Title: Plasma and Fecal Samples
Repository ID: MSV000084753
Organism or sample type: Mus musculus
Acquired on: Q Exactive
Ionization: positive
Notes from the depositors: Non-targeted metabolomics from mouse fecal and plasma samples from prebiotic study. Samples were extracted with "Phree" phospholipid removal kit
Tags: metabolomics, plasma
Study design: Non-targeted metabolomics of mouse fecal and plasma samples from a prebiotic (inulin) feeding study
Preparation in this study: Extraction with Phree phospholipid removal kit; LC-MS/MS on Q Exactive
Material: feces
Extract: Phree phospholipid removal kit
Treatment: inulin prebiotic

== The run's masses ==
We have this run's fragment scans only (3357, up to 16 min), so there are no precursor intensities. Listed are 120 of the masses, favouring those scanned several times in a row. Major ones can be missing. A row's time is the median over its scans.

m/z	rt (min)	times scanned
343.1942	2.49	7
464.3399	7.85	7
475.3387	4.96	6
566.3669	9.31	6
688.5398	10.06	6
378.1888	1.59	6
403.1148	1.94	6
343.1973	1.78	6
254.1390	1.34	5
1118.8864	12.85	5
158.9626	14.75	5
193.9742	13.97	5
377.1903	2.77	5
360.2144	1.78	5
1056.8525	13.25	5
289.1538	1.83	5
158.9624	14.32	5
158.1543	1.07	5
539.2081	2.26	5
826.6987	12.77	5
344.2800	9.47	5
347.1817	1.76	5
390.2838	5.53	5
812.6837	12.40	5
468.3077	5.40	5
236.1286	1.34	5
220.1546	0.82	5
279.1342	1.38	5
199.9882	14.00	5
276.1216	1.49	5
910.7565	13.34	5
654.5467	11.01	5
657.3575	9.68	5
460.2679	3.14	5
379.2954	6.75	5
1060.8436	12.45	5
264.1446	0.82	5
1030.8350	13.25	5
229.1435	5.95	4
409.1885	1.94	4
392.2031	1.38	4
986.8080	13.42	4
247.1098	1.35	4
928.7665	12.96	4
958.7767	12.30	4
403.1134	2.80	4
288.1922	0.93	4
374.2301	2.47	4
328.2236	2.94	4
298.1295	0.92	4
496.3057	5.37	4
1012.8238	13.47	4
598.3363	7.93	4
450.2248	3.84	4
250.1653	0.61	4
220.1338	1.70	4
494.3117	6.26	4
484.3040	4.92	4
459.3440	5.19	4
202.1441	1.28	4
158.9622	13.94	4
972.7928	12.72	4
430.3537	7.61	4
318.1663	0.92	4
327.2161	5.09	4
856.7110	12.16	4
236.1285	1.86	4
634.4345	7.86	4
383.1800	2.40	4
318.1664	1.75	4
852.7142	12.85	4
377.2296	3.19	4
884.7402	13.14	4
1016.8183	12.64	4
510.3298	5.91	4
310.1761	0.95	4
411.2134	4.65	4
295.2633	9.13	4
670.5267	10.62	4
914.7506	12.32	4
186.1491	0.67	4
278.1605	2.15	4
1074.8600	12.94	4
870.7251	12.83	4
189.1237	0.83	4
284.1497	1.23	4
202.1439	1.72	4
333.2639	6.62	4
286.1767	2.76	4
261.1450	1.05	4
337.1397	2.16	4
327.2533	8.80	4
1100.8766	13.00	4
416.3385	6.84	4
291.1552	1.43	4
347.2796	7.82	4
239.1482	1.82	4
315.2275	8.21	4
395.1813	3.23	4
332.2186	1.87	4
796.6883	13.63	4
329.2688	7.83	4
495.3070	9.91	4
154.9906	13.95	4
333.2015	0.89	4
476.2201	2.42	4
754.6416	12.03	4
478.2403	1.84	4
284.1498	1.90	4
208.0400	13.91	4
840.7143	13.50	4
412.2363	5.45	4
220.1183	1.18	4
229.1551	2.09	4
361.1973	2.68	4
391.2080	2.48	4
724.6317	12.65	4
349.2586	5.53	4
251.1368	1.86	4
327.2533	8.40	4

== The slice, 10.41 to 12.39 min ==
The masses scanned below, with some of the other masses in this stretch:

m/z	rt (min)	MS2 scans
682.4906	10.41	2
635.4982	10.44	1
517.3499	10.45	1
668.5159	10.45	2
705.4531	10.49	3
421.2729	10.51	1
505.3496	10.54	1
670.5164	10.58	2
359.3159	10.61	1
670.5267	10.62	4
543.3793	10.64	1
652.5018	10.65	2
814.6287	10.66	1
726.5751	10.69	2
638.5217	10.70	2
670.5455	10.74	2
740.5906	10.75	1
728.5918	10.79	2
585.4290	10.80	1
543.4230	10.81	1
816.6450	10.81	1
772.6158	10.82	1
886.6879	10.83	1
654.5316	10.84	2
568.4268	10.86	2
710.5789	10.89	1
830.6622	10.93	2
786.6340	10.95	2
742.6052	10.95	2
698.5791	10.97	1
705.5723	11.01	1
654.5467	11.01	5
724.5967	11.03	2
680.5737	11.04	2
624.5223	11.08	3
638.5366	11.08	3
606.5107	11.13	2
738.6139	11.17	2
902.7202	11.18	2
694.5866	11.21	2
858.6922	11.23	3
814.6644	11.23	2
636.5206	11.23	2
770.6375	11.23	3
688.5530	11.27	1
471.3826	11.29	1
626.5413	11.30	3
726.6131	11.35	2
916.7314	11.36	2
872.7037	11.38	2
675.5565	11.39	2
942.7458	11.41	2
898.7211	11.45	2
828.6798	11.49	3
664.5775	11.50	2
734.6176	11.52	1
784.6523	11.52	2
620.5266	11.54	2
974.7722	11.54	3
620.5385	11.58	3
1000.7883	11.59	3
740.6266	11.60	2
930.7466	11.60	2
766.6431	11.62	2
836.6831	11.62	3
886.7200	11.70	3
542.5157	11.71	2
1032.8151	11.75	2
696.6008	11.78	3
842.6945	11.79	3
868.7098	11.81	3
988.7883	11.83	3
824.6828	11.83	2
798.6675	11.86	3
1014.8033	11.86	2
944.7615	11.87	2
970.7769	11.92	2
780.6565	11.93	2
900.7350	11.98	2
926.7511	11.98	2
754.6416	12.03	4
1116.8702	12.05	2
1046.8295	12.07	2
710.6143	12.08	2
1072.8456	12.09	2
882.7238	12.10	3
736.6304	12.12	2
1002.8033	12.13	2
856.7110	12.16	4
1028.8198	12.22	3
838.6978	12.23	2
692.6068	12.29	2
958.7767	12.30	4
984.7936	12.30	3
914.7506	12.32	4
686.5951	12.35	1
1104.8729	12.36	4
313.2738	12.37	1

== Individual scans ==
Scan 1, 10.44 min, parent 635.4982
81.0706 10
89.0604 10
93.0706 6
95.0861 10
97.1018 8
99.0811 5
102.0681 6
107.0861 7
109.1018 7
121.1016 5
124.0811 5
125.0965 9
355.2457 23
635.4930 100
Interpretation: By mass alone: 125.0965 C8H13O+, 121.1016 C9H13+, 109.1018 C8H13+, 107.0861 C8H11+, 99.0811 C6H11O+, 97.1018 C7H13+, 95.0861 C7H11+, 93.0706 C7H9+, 89.0604 C4H9O2+, 81.0706 C6H9+. Commonly read as 89.0604 (polyethylene glycol unit), though other structures fit. Formula: undetermined. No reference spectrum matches.

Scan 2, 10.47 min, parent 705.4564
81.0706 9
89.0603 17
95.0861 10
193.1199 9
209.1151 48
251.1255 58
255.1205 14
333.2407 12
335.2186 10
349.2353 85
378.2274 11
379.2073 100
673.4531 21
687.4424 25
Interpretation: By mass alone: 95.0861 C7H11+, 89.0603 C4H9O2+, 81.0706 C6H9+. Commonly read as 89.0603 (polyethylene glycol unit), though other structures fit. Formula: undetermined. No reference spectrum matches.

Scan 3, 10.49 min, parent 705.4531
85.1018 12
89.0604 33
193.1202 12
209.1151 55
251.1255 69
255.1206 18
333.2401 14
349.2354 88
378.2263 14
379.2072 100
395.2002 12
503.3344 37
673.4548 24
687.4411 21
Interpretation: By mass alone: 89.0604 C4H9O2+, 85.1018 C6H13+. Commonly read as 89.0604 (polyethylene glycol unit), though other structures fit. Formula: undetermined. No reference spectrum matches.

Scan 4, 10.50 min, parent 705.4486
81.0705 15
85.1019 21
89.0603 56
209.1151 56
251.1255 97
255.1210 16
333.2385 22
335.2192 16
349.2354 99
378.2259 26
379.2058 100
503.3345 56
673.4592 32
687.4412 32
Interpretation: Mass differences fit H2O to 687.4412. By mass alone: 89.0603 C4H9O2+, 85.1019 C6H13+, 81.0705 C6H9+. Commonly read as 89.0603 (polyethylene glycol unit), though other structures fit. Formula: undetermined. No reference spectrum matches.

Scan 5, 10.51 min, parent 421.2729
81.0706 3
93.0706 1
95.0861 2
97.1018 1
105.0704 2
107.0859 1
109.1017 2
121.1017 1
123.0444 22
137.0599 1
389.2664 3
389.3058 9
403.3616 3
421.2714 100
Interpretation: By mass alone: 123.0444 C7H7O2+, 121.1017 C9H13+, 109.1017 C8H13+, 107.0859 C8H11+, 105.0704 C8H9+, 97.1018 C7H13+, 95.0861 C7H11+, 93.0706 C7H9+, 81.0706 C6H9+. Formula: undetermined. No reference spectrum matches.

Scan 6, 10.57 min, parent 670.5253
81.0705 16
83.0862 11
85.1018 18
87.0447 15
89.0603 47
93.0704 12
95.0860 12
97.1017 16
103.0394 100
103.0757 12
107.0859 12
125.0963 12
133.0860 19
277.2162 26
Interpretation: Formula candidates: C38H72NO8+ 0.84. Top candidate: [M+H]+ of C38H71NO8. Under C38H72NO8+: fragment formulas: 277.2162 C18H29O2+, 125.0963 C8H13O+, 107.0859 C8H11+, 103.0757 C5H11O2+, 103.0394 C4H7O3+, 97.1017 C7H13+, 95.0860 C7H11+, 93.0704 C7H9+, 87.0447 C4H7O2+, 85.1018 C6H13+, 83.0862 C6H11+, 81.0705 C6H9+. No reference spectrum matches.

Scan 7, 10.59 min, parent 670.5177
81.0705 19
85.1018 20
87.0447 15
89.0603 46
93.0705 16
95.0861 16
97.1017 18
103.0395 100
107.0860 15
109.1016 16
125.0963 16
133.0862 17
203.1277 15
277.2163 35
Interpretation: By mass alone: 109.1016 C8H13+, 107.0860 C8H11+, 103.0395 C4H7O3+, 97.1017 C7H13+, 95.0861 C7H11+, 93.0705 C7H9+, 89.0603 C4H9O2+, 87.0447 C4H7O2+, 85.1018 C6H13+, 81.0705 C6H9+. Commonly read as 89.0603 (polyethylene glycol unit), though other structures fit. Formula: undetermined. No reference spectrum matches.

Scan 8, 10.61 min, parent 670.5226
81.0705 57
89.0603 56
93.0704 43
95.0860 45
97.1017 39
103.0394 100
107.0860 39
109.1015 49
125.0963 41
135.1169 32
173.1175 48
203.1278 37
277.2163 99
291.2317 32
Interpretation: By mass alone: 135.1169 C10H15+, 109.1015 C8H13+, 107.0860 C8H11+, 103.0394 C4H7O3+, 97.1017 C7H13+, 95.0860 C7H11+, 93.0704 C7H9+, 89.0603 C4H9O2+, 81.0705 C6H9+. Commonly read as 89.0603 (polyethylene glycol unit), though other structures fit. Formula candidates: C38H72NO8+ 0.30. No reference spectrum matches.

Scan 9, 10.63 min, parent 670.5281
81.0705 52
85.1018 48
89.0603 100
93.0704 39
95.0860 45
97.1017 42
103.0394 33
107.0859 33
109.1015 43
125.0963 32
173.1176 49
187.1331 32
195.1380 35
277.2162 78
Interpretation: By mass alone: 109.1015 C8H13+, 107.0859 C8H11+, 103.0394 C4H7O3+, 97.1017 C7H13+, 95.0860 C7H11+, 93.0704 C7H9+, 89.0603 C4H9O2+, 85.1018 C6H13+, 81.0705 C6H9+. Commonly read as 89.0603 (polyethylene glycol unit), though other structures fit. Formula candidates: C38H72NO8+ 0.30. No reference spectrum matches.

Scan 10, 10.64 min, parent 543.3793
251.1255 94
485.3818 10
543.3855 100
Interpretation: Formula candidates: C28H57NaO6P+ 0.30. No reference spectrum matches.

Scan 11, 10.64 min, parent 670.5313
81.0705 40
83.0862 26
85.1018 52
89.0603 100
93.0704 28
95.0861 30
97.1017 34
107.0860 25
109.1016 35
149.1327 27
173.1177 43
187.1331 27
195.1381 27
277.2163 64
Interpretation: By mass alone: 149.1327 C11H17+, 109.1016 C8H13+, 107.0860 C8H11+, 97.1017 C7H13+, 95.0861 C7H11+, 93.0704 C7H9+, 89.0603 C4H9O2+, 85.1018 C6H13+, 83.0862 C6H11+, 81.0705 C6H9+. Commonly read as 89.0603 (polyethylene glycol unit), though other structures fit. Formula: undetermined. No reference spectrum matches.

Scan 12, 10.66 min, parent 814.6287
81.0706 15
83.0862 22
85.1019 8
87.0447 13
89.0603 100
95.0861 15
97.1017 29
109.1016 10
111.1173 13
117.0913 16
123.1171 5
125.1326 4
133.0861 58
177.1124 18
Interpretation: Likely formula C42H84O13 ([M+NH4]+, ion C42H88NO13+). Likely class: Organooxygen compounds.
Annotated peaks: 81.0706: C6H9+; 83.0862: C6H11+; 85.1019: C6H13+; 87.0447: C4H7O2+; 89.0603: C4H9O2+; 95.0861: C7H11+; 97.1017: C7H13+; 109.1016: C8H13+; 111.1173: C8H15+; 117.0913: C6H13O2+; 123.1171: C9H15+; 125.1326: C9H17+; 133.0861: C6H13O3+; 177.1124: C8H17O4+
Chance of each structure for C42H84O13 [M+NH4]+: CCCCCCCCC=CCCCCCCCCOCCOCCOCCOCCOCCOCCOCCOCCOCCOCCOCCOCCO (in silico): 0.14; not listed: 0.86

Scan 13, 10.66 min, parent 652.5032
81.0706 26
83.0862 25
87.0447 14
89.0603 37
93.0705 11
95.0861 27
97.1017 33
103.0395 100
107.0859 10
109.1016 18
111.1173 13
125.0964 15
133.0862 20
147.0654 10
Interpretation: Likely formula C34H66O10 ([M+NH4]+, ion C34H70NO10+).
Annotated peaks: 81.0706: C6H9+; 83.0862: C6H11+; 87.0447: C4H7O2+; 93.0705: C7H9+; 95.0861: C7H11+; 97.1017: C7H13+; 103.0395: C4H7O3+; 107.0859: C8H11+; 109.1016: C8H13+; 111.1173: C8H15+; 125.0964: C8H13O+; 147.0654: C6H11O4+
Chance of each structure for C34H66O10 [M+NH4]+: CCCCCCCCC=CCCCCCCCCOCCOCCOCCOCCOCCOCCOCCOCC(=O)O (in silico): 0.21; not listed: 0.79

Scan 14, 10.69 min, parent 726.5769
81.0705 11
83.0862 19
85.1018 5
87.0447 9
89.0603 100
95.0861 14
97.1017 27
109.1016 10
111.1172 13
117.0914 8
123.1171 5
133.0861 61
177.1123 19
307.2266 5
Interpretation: Tentatively CCCCCCCCC=CCCCCCCCCOCCOCCOCCOCCOCCOCCOCCOCCOCCOCCO or a related isomer (C38H76O11, [M+NH4]+).
Annotated peaks: 81.0705: C6H9+; 83.0862: C6H11+; 85.1018: C6H13+; 87.0447: C4H7O2+; 95.0861: C7H11+; 97.1017: C7H13+; 109.1016: C8H13+; 111.1172: C8H15+; 117.0914: C6H13O2+; 123.1171: C9H15+; 307.2266: C19H31O3+

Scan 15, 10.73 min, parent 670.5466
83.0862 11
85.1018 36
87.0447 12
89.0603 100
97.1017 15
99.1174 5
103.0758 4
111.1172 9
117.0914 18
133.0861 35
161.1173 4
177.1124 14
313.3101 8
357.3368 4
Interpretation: Likely formula C35H72O10 ([M+NH4]+, ion C35H76NO10+).
Annotated peaks: 83.0862: C6H11+; 85.1018: C6H13+; 87.0447: C4H7O2+; 97.1017: C7H13+; 99.1174: C7H15+; 103.0758: C5H11O2+; 111.1172: C8H15+; 117.0914: C6H13O2+; 161.1173: C8H17O3+; 313.3101: C20H41O2+; 357.3368: C22H45O3+
Chance of each structure for C35H72O10 [M+NH4]+: CCCCCCCCCCCCCCCCOCCOCCOCCOCCOCCOCCOCCOCCOCCOC: 0.09; CCCCCCCCCCCCCCCCOCCOCCOCCOCCCOCCOCCOCCOCCOCCO (in silico): 0.03; not listed: 0.88

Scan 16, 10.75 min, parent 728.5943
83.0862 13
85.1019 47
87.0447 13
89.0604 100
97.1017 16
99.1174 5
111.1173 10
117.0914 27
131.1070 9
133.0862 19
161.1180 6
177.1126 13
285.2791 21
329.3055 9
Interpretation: By mass alone: 161.1180 C8H17O3+, 131.1070 C7H15O2+, 117.0914 C6H13O2+, 111.1173 C8H15+, 99.1174 C7H15+, 97.1017 C7H13+, 89.0604 C4H9O2+, 87.0447 C4H7O2+, 85.1019 C6H13+, 83.0862 C6H11+. Commonly read as 89.0604 (polyethylene glycol unit), though other structures fit. Formula: undetermined. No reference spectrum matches.

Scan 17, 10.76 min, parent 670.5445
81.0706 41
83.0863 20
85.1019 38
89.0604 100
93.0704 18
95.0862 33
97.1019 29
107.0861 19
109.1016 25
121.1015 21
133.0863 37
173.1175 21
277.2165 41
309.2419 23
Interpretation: Ion formula probably C35H76NO10+. A better scan would help confirm this.
Annotated peaks: 81.0706: C6H9+; 83.0863: C6H11+; 85.1019: C6H13+; 93.0704: C7H9+; 95.0862: C7H11+; 97.1019: C7H13+; 107.0861: C8H11+; 109.1016: C8H13+; 121.1015: C9H13+; 173.1175: C9H17O3+; 277.2165: C18H29O2+; 309.2419: C19H33O3+
Chance of each structure for C35H72O10 [M+NH4]+: CCCCCCCCCCCCCCCCOCCOCCOCCOCCOCCOCCOCCOCCOCCOC: 0.10; CCCCCCCCCCCCCCOCC(C)OCC(C)OCC(C)OCCOCCOCCOCCOCCOCCO: 0.05; CCCCCCCCCCCCCCCCCOCCOCCOCCOCCOCCOCCOCCOCCOCCO: 0.03; not listed: 0.82

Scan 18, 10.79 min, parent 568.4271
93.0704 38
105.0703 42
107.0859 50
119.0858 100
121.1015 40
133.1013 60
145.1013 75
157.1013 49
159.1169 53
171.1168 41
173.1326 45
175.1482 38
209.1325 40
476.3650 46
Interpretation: By mass alone: 173.1326 C13H17+, 171.1168 C13H15+, 159.1169 C12H15+, 157.1013 C12H13+, 145.1013 C11H13+, 133.1013 C10H13+, 121.1015 C9H13+, 119.0858 C9H11+, 107.0859 C8H11+, 105.0703 C8H9+, 93.0704 C7H9+. Formula candidates: C38H54N3O+ 0.16. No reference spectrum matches.

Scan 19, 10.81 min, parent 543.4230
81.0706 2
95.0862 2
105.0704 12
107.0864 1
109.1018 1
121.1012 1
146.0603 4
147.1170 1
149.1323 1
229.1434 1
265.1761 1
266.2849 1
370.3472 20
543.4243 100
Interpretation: By mass alone: 109.1018 C8H13+, 105.0704 C8H9+, 95.0862 C7H11+, 81.0706 C6H9+. Formula: undetermined. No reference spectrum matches.

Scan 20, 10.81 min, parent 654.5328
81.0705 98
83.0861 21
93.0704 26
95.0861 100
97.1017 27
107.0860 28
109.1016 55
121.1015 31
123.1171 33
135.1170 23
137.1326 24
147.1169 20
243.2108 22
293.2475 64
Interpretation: Ion formula probably C38H72NO7+. A better scan would help confirm this.
Annotated peaks: 81.0705: C6H9+; 83.0861: C6H11+; 93.0704: C7H9+; 95.0861: C7H11+; 97.1017: C7H13+; 107.0860: C8H11+; 109.1016: C8H13+; 121.1015: C9H13+; 123.1171: C9H15+; 135.1170: C10H15+; 137.1326: C10H17+; 147.1169: C11H15+; 243.2108: C18H27+; 293.2475: C19H33O2+

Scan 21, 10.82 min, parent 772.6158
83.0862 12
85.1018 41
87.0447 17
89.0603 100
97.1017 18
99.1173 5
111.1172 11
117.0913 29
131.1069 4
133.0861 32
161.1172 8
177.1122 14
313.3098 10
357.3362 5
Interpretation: Tentatively CCCCCCCCCCCCCCCCCCOCCOCCOCCOCCOCCOCCOCCOCCOCCOCCOCCO or a related isomer (C40H82O12, [M+NH4]+).
Annotated peaks: 83.0862: C6H11+; 85.1018: C6H13+; 87.0447: C4H7O2+; 89.0603: C4H9O2+; 97.1017: C7H13+; 99.1173: C7H15+; 111.1172: C8H15+; 117.0913: C6H13O2+; 133.0861: C6H13O3+; 161.1172: C8H17O3+; 177.1122: C8H17O4+; 313.3098: C20H41O2+; 357.3362: C22H45O3+

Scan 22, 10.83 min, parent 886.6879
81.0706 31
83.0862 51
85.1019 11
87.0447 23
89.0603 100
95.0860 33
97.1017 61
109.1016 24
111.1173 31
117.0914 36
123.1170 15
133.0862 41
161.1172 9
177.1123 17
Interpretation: By mass alone: 133.0862 C6H13O3+, 123.1170 C9H15+, 117.0914 C6H13O2+, 111.1173 C8H15+, 109.1016 C8H13+, 97.1017 C7H13+, 95.0860 C7H11+, 89.0603 C4H9O2+, 87.0447 C4H7O2+, 85.1019 C6H13+, 83.0862 C6H11+, 81.0706 C6H9+. Commonly read as 133.0862 (polyethylene glycol unit), 89.0603 (polyethylene glycol unit), though other structures fit. Formula: undetermined. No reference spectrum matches.

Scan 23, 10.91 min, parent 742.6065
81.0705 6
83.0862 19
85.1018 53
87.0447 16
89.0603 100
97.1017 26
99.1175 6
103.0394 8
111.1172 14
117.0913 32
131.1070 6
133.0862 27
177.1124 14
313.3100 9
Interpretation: Likely formula C39H80O11 ([M+NH4]+, ion C39H84NO11+).
Annotated peaks: 81.0705: C6H9+; 83.0862: C6H11+; 85.1018: C6H13+; 87.0447: C4H7O2+; 97.1017: C7H13+; 99.1175: C7H15+; 103.0394: C4H7O3+; 111.1172: C8H15+; 117.0913: C6H13O2+; 131.1070: C7H15O2+; 313.3100: C20H41O2+

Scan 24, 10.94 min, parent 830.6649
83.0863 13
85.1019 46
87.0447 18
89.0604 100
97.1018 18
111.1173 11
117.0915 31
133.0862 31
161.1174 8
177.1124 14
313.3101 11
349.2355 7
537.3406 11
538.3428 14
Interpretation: By mass alone: 117.0915 C6H13O2+, 111.1173 C8H15+, 97.1018 C7H13+, 89.0604 C4H9O2+, 87.0447 C4H7O2+, 85.1019 C6H13+, 83.0863 C6H11+. Commonly read as 89.0604 (polyethylene glycol unit), though other structures fit. Formula: undetermined. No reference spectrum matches.

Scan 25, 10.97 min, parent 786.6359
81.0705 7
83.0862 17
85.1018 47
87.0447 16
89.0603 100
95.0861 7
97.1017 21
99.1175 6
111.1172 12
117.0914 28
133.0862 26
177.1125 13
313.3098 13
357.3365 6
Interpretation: Tentatively CCCCCCCCCCCCCCOCC(C)OCC(C)OCC(C)OCC(C)OCC(C)OCCOCCOCCOCCOCCOCCO or a related isomer (C41H84O12, [M+NH4]+).
Annotated peaks: 81.0705: C6H9+; 83.0862: C6H11+; 85.1018: C6H13+; 87.0447: C4H7O2+; 95.0861: C7H11+; 97.1017: C7H13+; 99.1175: C7H15+; 111.1172: C8H15+; 117.0914: C6H13O2+; 313.3098: C20H41O2+; 357.3365: C22H45O3+
Chance of each structure for C41H84O12 [M+NH4]+: CCCCCCCCCCCCCCOCC(C)OCC(C)OCC(C)OCC(C)OCC(C)OCCOCCOCCOCCOCCOCCO: 0.12; not listed: 0.88

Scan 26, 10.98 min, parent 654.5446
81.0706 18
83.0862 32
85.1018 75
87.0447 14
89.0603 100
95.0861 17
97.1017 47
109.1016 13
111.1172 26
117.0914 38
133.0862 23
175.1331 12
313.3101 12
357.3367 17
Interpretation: By mass alone: 117.0914 C6H13O2+, 111.1172 C8H15+, 109.1016 C8H13+, 97.1017 C7H13+, 95.0861 C7H11+, 89.0603 C4H9O2+, 87.0447 C4H7O2+, 85.1018 C6H13+, 83.0862 C6H11+, 81.0706 C6H9+. Commonly read as 89.0603 (polyethylene glycol unit), though other structures fit. Formula: undetermined. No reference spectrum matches.

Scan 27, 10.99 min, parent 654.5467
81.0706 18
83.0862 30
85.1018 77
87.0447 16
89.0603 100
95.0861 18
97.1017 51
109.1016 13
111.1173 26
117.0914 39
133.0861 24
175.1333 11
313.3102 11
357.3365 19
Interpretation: By mass alone: 117.0914 C6H13O2+, 111.1173 C8H15+, 109.1016 C8H13+, 97.1017 C7H13+, 95.0861 C7H11+, 89.0603 C4H9O2+, 87.0447 C4H7O2+, 85.1018 C6H13+, 83.0862 C6H11+, 81.0706 C6H9+. Commonly read as 89.0603 (polyethylene glycol unit), though other structures fit. Formula: undetermined. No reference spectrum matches.

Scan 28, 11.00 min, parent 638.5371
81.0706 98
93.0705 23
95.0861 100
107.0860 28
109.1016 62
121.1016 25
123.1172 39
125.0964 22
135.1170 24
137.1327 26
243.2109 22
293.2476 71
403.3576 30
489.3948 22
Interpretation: Likely formula C38H68O6 ([M+NH4]+, ion C38H72NO6+).
Annotated peaks: 81.0706: C6H9+; 93.0705: C7H9+; 95.0861: C7H11+; 107.0860: C8H11+; 109.1016: C8H13+; 121.1016: C9H13+; 123.1172: C9H15+; 125.0964: C8H13O+; 135.1170: C10H15+; 137.1327: C10H17+; 243.2109: C18H27+; 293.2476: C19H33O2+; 403.3576: C27H47O2+

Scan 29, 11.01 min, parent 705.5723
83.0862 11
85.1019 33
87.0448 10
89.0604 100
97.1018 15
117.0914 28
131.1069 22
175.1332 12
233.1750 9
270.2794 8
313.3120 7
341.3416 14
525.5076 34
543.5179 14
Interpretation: Mass differences fit C6H12O6 to 525.5076. By mass alone: 117.0914 C6H13O2+, 97.1018 C7H13+, 89.0604 C4H9O2+, 87.0448 C4H7O2+, 85.1019 C6H13+, 83.0862 C6H11+. Commonly read as 89.0604 (polyethylene glycol unit), though other structures fit. Formula: undetermined. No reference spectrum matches.

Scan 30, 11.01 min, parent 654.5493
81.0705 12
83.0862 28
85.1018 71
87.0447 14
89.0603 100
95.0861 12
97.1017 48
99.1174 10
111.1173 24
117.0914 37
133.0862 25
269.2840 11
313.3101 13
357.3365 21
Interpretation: Tentatively CCCCCCCCCCCCCCCOCC(C)OCC(C)OCC(C)OCC(C)OCCOCCOCCOCCO or a related isomer (C35H72O9, [M+NH4]+). Likely class: Organooxygen compounds. A better scan would help confirm this.
Annotated peaks: 81.0705: C6H9+; 83.0862: C6H11+; 85.1018: C6H13+; 87.0447: C4H7O2+; 95.0861: C7H11+; 97.1017: C7H13+; 99.1174: C7H15+; 111.1173: C8H15+; 117.0914: C6H13O2+; 269.2840: C18H37O+; 313.3101: C20H41O2+; 357.3365: C22H45O3+

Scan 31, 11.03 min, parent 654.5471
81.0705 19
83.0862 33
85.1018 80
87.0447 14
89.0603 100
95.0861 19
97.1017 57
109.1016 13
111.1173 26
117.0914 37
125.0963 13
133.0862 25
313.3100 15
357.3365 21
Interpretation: By mass alone: 117.0914 C6H13O2+, 111.1173 C8H15+, 109.1016 C8H13+, 97.1017 C7H13+, 95.0861 C7H11+, 89.0603 C4H9O2+, 87.0447 C4H7O2+, 85.1018 C6H13+, 83.0862 C6H11+, 81.0705 C6H9+. Commonly read as 89.0603 (polyethylene glycol unit), though other structures fit. Formula: undetermined. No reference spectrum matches.

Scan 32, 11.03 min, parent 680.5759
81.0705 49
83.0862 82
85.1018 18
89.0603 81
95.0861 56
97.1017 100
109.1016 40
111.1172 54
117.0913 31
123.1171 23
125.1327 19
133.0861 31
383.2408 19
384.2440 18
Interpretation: By mass alone: 125.1327 C9H17+, 123.1171 C9H15+, 117.0913 C6H13O2+, 111.1172 C8H15+, 109.1016 C8H13+, 97.1017 C7H13+, 95.0861 C7H11+, 89.0603 C4H9O2+, 85.1018 C6H13+, 83.0862 C6H11+, 81.0705 C6H9+. Commonly read as 89.0603 (polyethylene glycol unit), though other structures fit. Formula: undetermined. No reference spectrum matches.

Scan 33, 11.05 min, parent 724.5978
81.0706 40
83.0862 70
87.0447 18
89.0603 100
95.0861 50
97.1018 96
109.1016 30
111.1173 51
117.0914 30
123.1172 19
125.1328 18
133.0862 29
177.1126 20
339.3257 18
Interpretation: Ion formula probably C39H82NO10+.
Annotated peaks: 81.0706: C6H9+; 83.0862: C6H11+; 87.0447: C4H7O2+; 95.0861: C7H11+; 97.1018: C7H13+; 109.1016: C8H13+; 111.1173: C8H15+; 117.0914: C6H13O2+; 123.1172: C9H15+; 125.1328: C9H17+; 339.3257: C22H43O2+
Chance of each structure for C39H78O10 [M+NH4]+: CCCCCCCCC=CCCCCCCCCOCCOCCOCCOCCOCCOCCOCCOCCOCCOC(C)C (in silico): 0.07; C=CCOCCOCCOCCOCCOCCOCCOCCOCCOCCOCCCCCCCCCCCCCCCCCC: 0.06; not listed: 0.87

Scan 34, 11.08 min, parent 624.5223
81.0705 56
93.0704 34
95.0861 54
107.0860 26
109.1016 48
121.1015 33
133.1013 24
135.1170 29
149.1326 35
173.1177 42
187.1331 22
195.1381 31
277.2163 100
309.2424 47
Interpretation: Likely formula C37H66O6 ([M+NH4]+, ion C37H70NO6+).
Annotated peaks: 81.0705: C6H9+; 93.0704: C7H9+; 95.0861: C7H11+; 107.0860: C8H11+; 109.1016: C8H13+; 121.1015: C9H13+; 133.1013: C10H13+; 135.1170: C10H15+; 149.1326: C11H17+; 173.1177: C9H17O3+; 187.1331: C10H19O3+; 195.1381: C12H19O2+; 277.2163: C18H29O2+; 309.2424: C19H33O3+

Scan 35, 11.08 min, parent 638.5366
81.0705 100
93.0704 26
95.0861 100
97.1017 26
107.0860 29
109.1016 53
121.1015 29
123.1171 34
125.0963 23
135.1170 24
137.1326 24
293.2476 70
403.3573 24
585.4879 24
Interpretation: Likely formula C38H68O6 ([M+NH4]+, ion C38H72NO6+).
Annotated peaks: 81.0705: C6H9+; 93.0704: C7H9+; 95.0861: C7H11+; 97.1017: C7H13+; 107.0860: C8H11+; 109.1016: C8H13+; 121.1015: C9H13+; 123.1171: C9H15+; 125.0963: C8H13O+; 135.1170: C10H15+; 137.1326: C10H17+; 293.2476: C19H33O2+; 403.3573: C27H47O2+; 585.4879: C38H65O4+ (2 H2O + NH3 lost)

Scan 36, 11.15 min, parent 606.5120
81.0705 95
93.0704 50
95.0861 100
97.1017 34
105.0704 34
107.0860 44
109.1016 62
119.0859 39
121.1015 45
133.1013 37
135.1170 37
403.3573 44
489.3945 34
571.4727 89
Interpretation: Likely formula C37H64O5 ([M+NH4]+, ion C37H68NO5+).
Annotated peaks: 81.0705: C6H9+; 93.0704: C7H9+; 95.0861: C7H11+; 97.1017: C7H13+; 105.0704: C8H9+; 107.0860: C8H11+; 109.1016: C8H13+; 119.0859: C9H11+; 121.1015: C9H13+; 133.1013: C10H13+; 135.1170: C10H15+; 403.3573: C27H47O2+; 489.3945: C31H53O4+; 571.4727: C37H63O4+ (H2O + NH3 lost)

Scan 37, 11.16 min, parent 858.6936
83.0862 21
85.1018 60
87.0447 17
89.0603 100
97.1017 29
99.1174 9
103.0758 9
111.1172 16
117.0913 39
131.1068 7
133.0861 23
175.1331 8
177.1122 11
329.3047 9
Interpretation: Likely formula C45H92O13 ([M+NH4]+, ion C45H96NO13+).
Annotated peaks: 83.0862: C6H11+; 85.1018: C6H13+; 87.0447: C4H7O2+; 97.1017: C7H13+; 99.1174: C7H15+; 103.0758: C5H11O2+; 111.1172: C8H15+; 117.0913: C6H13O2+; 131.1068: C7H15O2+; 175.1331: C9H19O3+; 329.3047: C20H41O3+

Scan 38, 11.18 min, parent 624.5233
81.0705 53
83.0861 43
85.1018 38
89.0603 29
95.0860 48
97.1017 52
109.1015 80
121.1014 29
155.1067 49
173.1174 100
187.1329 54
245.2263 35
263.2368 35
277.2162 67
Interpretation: Likely formula C37H66O6 ([M+NH4]+, ion C37H70NO6+). A better scan would help confirm this.
Annotated peaks: 81.0705: C6H9+; 83.0861: C6H11+; 85.1018: C6H13+; 95.0860: C7H11+; 97.1017: C7H13+; 109.1015: C8H13+; 121.1014: C9H13+; 155.1067: C9H15O2+; 173.1174: C9H17O3+; 187.1329: C10H19O3+; 245.2263: C18H29+; 263.2368: C18H31O+; 277.2162: C18H29O2+

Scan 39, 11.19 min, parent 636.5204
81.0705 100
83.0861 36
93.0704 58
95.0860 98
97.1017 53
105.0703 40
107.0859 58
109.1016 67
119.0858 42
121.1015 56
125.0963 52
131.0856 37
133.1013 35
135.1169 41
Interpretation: Formula candidates: C38H70NO6+ 0.86. Top candidate: [M+NH4]+ of C38H66O6. Under C38H70NO6+: fragment formulas: 135.1169 C10H15+, 133.1013 C10H13+, 131.0856 C10H11+, 125.0963 C8H13O+, 121.1015 C9H13+, 119.0858 C9H11+, 109.1016 C8H13+, 107.0859 C8H11+, 105.0703 C8H9+, 97.1017 C7H13+, 95.0860 C7H11+, 93.0704 C7H9+, 83.0861 C6H11+, 81.0705 C6H9+. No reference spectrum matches.

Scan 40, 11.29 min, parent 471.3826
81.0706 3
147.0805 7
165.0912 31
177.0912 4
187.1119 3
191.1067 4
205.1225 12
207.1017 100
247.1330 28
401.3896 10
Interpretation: Likely formula C31H50O3 ([M+H]+, ion C31H51O3+).
Annotated peaks: 147.0805: C10H11O+; 165.0912: C10H13O2+; 177.0912: C11H13O2+; 205.1225: C13H17O2+; 207.1017: C12H15O3+; 247.1330: C15H19O3+
Chance of each structure for C31H50O3 [M+H]+: CCCCCCCCCCCCCC=CCC1(C)CCc2c(C)c(OC(C)=O)c(C)c(C)c2O1: 0.10; CC(=O)Oc1c(C)c(C)c2c(c1C)CCC(C)(C=CCC(C)CCCC(C)CCCC(C)C)O2 (in silico): 0.08; not listed: 0.82

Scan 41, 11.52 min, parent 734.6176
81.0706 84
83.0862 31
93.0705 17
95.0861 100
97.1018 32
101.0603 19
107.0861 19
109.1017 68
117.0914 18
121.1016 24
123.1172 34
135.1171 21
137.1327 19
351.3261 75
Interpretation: By mass alone: 137.1327 C10H17+, 135.1171 C10H15+, 123.1172 C9H15+, 121.1016 C9H13+, 117.0914 C6H13O2+, 109.1017 C8H13+, 107.0861 C8H11+, 101.0603 C5H9O2+, 97.1018 C7H13+, 95.0861 C7H11+, 93.0705 C7H9+, 83.0862 C6H11+, 81.0706 C6H9+. Formula candidates: C40H85N3O6P+ 0.12. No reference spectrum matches.

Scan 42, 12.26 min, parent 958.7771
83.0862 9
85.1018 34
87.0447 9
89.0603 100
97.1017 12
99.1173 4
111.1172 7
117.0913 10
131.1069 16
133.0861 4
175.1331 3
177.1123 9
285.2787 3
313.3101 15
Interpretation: Likely formula C51H104O14 ([M+NH4]+, ion C51H108NO14+).
Annotated peaks: 83.0862: C6H11+; 85.1018: C6H13+; 87.0447: C4H7O2+; 97.1017: C7H13+; 99.1173: C7H15+; 111.1172: C8H15+; 117.0913: C6H13O2+; 131.1069: C7H15O2+; 313.3101: C20H41O2+

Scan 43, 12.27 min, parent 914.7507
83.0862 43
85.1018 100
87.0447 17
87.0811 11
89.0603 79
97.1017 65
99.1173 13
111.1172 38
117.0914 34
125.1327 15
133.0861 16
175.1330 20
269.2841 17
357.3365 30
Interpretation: Likely formula C49H100O13 ([M+NH4]+, ion C49H104NO13+).
Annotated peaks: 83.0862: C6H11+; 85.1018: C6H13+; 87.0447: C4H7O2+; 87.0811: C5H11O+; 97.1017: C7H13+; 99.1173: C7H15+; 111.1172: C8H15+; 117.0914: C6H13O2+; 125.1327: C9H17+; 175.1330: C9H19O3+; 269.2841: C18H37O+; 357.3365: C22H45O3+

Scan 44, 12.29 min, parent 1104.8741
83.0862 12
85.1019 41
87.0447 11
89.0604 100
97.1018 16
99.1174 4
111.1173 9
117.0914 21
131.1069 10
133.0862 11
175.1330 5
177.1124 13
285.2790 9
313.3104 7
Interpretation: Ion formula probably C58H122NO17+.
Annotated peaks: 83.0862: C6H11+; 85.1019: C6H13+; 87.0447: C4H7O2+; 97.1018: C7H13+; 99.1174: C7H15+; 111.1173: C8H15+; 117.0914: C6H13O2+; 131.1069: C7H15O2+; 175.1330: C9H19O3+; 285.2790: C18H37O2+; 313.3104: C20H41O2+

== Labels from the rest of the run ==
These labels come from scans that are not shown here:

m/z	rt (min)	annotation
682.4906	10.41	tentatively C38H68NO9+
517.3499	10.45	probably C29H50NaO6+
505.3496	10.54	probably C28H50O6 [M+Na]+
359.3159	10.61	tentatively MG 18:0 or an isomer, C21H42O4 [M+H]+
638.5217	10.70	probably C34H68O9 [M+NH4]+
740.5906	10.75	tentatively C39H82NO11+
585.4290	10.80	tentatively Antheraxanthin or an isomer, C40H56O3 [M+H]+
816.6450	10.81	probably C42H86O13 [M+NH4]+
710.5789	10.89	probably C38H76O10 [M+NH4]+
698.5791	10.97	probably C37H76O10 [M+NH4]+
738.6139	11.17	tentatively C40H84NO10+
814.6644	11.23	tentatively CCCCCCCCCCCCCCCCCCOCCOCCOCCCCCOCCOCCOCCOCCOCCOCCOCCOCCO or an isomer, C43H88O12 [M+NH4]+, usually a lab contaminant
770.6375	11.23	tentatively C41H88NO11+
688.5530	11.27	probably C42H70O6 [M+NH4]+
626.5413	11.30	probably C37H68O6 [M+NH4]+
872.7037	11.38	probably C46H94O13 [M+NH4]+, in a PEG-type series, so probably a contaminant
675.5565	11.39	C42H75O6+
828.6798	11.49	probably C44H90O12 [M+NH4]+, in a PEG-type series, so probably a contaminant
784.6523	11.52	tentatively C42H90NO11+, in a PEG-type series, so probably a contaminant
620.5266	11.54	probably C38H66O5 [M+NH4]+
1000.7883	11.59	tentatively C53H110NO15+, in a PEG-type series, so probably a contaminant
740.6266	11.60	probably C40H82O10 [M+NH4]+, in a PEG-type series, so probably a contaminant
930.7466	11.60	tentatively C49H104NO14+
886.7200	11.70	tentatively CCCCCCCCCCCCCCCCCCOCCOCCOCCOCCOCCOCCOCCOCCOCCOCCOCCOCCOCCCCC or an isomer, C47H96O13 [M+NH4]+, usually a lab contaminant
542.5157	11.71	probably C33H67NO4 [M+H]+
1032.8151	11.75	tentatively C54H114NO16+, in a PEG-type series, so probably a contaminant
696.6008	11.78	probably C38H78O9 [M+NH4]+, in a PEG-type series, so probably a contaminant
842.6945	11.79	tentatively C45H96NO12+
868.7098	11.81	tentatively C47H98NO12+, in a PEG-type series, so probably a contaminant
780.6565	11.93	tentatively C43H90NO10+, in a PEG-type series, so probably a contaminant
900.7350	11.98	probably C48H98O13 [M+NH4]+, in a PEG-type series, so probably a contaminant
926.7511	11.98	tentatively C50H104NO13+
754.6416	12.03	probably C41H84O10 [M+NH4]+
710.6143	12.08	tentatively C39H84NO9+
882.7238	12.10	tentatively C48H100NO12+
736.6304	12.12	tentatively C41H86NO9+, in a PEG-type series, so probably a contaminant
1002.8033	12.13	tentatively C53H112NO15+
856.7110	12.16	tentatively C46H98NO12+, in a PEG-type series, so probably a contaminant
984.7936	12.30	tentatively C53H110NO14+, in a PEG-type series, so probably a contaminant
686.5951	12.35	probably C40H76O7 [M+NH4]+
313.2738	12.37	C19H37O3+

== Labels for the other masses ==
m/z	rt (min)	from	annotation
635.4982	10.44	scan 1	unassigned
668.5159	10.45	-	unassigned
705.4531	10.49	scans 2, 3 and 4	unassigned
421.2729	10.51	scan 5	unassigned
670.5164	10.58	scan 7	unassigned
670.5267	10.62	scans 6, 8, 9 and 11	unassigned
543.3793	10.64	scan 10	unassigned
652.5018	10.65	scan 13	probably C34H66O10 [M+NH4]+
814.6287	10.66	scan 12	probably C42H84O13 [M+NH4]+
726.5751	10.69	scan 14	tentatively CCCCCCCCC=CCCCCCCCCOCCOCCOCCOCCOCCOCCOCCOCCOCCOCCO or an isomer, C38H76O11 [M+NH4]+, usually a lab contaminant
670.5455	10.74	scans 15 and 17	probably C35H72O10 [M+NH4]+
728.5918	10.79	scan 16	unassigned
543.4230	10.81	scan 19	unassigned
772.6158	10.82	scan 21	tentatively CCCCCCCCCCCCCCCCCCOCCOCCOCCOCCOCCOCCOCCOCCOCCOCCOCCO or an isomer, C40H82O12 [M+NH4]+, usually a lab contaminant
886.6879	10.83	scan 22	unassigned
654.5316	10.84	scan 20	tentatively C38H72NO7+
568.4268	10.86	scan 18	unassigned
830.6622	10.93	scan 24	unassigned
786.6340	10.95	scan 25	tentatively CCCCCCCCCCCCCCOCC(C)OCC(C)OCC(C)OCC(C)OCC(C)OCCOCCOCCOCCOCCOCCO or an isomer, C41H84O12 [M+NH4]+, usually a lab contaminant
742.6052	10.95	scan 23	probably C39H80O11 [M+NH4]+
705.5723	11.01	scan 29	unassigned
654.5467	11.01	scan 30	tentatively CCCCCCCCCCCCCCCOCC(C)OCC(C)OCC(C)OCC(C)OCCOCCOCCOCCO or an isomer, C35H72O9 [M+NH4]+, usually a lab contaminant
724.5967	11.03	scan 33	tentatively C39H82NO10+
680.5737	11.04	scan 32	unassigned
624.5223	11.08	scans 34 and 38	probably C37H66O6 [M+NH4]+
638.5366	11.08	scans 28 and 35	probably C38H68O6 [M+NH4]+
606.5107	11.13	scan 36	probably C37H64O5 [M+NH4]+
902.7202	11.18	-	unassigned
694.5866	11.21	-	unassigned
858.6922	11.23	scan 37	probably C45H92O13 [M+NH4]+
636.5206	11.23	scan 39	unassigned
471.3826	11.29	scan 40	probably C31H50O3 [M+H]+
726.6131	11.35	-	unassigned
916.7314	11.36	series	likely an ethoxylated polymer, in a series with steps of C2H4O
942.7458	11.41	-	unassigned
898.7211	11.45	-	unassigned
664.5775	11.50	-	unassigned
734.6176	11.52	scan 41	unassigned
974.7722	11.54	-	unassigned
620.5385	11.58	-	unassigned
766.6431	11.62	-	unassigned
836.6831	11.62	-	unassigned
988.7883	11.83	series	likely an ethoxylated polymer, in a series with steps of C2H4O
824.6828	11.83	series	likely an ethoxylated polymer, in a series with steps of C2H4O
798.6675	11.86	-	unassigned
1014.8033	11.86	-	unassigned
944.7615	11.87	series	likely an ethoxylated polymer, in a series with steps of C2H4O
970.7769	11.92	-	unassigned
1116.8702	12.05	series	likely an ethoxylated polymer, in a series with steps of C2H4O
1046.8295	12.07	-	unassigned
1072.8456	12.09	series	likely an ethoxylated polymer, in a series with steps of C2H4O
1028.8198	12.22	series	likely an ethoxylated polymer, in a series with steps of C2H4O
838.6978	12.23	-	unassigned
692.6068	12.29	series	likely an ethoxylated polymer, in a series with steps of C2H4O
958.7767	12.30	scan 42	probably C51H104O14 [M+NH4]+
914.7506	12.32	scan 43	probably C49H100O13 [M+NH4]+
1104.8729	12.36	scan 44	tentatively C58H122NO17+, in a PEG-type series, so probably a contaminant